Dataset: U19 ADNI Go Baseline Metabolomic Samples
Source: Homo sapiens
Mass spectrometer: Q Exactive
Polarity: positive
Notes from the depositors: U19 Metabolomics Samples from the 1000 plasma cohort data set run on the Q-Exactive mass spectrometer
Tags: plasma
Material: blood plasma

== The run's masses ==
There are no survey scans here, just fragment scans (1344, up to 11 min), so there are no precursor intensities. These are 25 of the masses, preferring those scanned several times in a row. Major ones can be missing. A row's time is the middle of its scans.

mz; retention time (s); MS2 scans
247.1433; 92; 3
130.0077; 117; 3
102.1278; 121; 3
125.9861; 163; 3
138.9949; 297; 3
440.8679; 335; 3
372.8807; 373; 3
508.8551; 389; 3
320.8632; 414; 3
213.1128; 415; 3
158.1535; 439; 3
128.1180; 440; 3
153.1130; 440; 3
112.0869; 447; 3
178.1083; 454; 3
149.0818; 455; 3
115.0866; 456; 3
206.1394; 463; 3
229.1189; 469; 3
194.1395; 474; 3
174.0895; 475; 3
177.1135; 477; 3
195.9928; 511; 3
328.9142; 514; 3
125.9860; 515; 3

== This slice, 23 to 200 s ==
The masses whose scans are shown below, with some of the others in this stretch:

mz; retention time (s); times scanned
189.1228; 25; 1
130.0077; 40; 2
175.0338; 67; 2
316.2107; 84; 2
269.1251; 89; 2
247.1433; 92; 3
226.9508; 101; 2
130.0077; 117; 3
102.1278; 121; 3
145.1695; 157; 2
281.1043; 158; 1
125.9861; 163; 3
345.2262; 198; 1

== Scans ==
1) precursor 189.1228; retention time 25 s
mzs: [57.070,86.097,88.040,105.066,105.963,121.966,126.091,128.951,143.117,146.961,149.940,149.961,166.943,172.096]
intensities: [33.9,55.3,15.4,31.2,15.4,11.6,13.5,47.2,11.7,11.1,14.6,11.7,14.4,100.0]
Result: Likely formula C8H16N2O3 ([M+H]+, ion C8H17N2O3+).
Annotated peaks:
57.070 C4H9+
86.097 C5H12N+
88.040 C3H6NO2+
105.066 C3H9N2O2+ (loss of C5H8O)
126.091 C7H12NO+ (loss of CH5NO2)
143.117 C7H15N2O+ (loss of CH2O2)
172.096 C8H14NO3+ (loss of NH3)

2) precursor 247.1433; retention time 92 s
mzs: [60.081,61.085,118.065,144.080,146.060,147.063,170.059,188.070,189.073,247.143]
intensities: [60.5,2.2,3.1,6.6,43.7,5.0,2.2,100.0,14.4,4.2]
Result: [M+H]+ of Hypaphorine (C14H18N2O2); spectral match. C[N+](C)(C)C(Cc1c[nH]c2ccccc12)C(=O)[O-] Stereochemistry is not determined.
Annotated peaks:
60.081 C3H10N+ protonated trimethylamine
118.065 C8H8N+
144.080 C10H10N+
146.060 C9H8NO+
170.059 C11H8NO+
188.070 C11H10NO2+ (loss of C3H9N)
247.143 C14H19N2O2+ (precursor)

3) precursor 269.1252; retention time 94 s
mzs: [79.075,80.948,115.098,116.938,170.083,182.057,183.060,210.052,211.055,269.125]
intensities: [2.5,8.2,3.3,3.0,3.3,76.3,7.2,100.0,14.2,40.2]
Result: Appears at about the same time as scan 2, and the two masses fit one molecule, C14H18N2O2, as [M+H]+ there and [M+Na]+ here. Likely Hypaphorine, C[N+](C)(C)C(Cc1c[nH]c2ccccc12)C(=O)O (C14H18N2O2, [M+Na]+).
Chance of each structure:
0.81 Hypaphorine, C[N+](C)(C)C(Cc1c[nH]c2ccccc12)C(=O)O as [M+Na]+
0.07 3-(1H-indol-3-yl)-2-(propylamino)propanoic acid, CCCNC(Cc1c[nH]c2ccccc12)C(=O)O as [M+Na]+
0.12 other
Annotated peaks:
182.057 C10H9NNaO+ (loss of C4H9NO)
210.052 C11H9NNaO2+ (loss of C3H9N)
269.125 C14H18N2NaO2+ (precursor)

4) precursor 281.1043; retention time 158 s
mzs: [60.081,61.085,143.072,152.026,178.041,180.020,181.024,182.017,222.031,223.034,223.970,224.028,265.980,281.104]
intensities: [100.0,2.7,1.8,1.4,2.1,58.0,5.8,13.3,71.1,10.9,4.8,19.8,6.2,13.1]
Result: Likely formula C14H18ClN2O2 ([M]+, ion C14H18ClN2O2+).
Chance of each structure for C14H18ClN2O2 [M]+:
0.07 C[N+](C)(C)C(Cc1c[nH]c2ccc(Cl)cc12)C(=O)O (in silico)
0.05 C[N+](C)(C)C(Cc1c[nH]c2c(Cl)cccc12)C(=O)O (in silico)
0.88 other
Annotated peaks:
60.081 C3H10N+
180.020 C9H7ClNO+
222.031 C11H9ClNO2+ (loss of C3H9N)
281.104 C14H18ClN2O2+ (precursor)

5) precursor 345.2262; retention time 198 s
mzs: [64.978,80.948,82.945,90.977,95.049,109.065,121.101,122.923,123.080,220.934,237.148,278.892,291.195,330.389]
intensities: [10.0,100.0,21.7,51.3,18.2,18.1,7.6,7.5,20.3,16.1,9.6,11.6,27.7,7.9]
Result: Ion formula C18H33O6+; adduct and structure open. This scan alone may not settle the call. Some main peaks are unassigned, so the spectrum may be mixed.

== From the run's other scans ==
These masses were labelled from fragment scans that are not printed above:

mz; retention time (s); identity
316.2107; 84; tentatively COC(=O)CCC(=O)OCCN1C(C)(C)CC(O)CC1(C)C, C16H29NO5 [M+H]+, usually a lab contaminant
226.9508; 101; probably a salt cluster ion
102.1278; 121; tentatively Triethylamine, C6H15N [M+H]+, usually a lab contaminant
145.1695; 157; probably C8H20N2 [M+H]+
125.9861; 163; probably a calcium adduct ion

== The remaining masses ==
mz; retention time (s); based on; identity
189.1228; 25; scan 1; probably C8H16N2O3 [M+H]+
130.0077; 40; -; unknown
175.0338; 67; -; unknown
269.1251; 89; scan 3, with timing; probably [M+Na]+ of the molecule that gives 247.1433 (putatively Hypaphorine)
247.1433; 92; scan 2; putatively Hypaphorine, C14H18N2O2 [M+H]+
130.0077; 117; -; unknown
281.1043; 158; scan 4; probably C14H18ClN2O2 [M]+
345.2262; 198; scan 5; probably C18H33O6+ (the spectrum may be mixed)

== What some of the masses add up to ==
- At 92 s, 2 masses probably come from one molecule, putatively Hypaphorine (C14H18N2O2): 247.1433 [M+H]+ and 269.1251 [M+Na]+.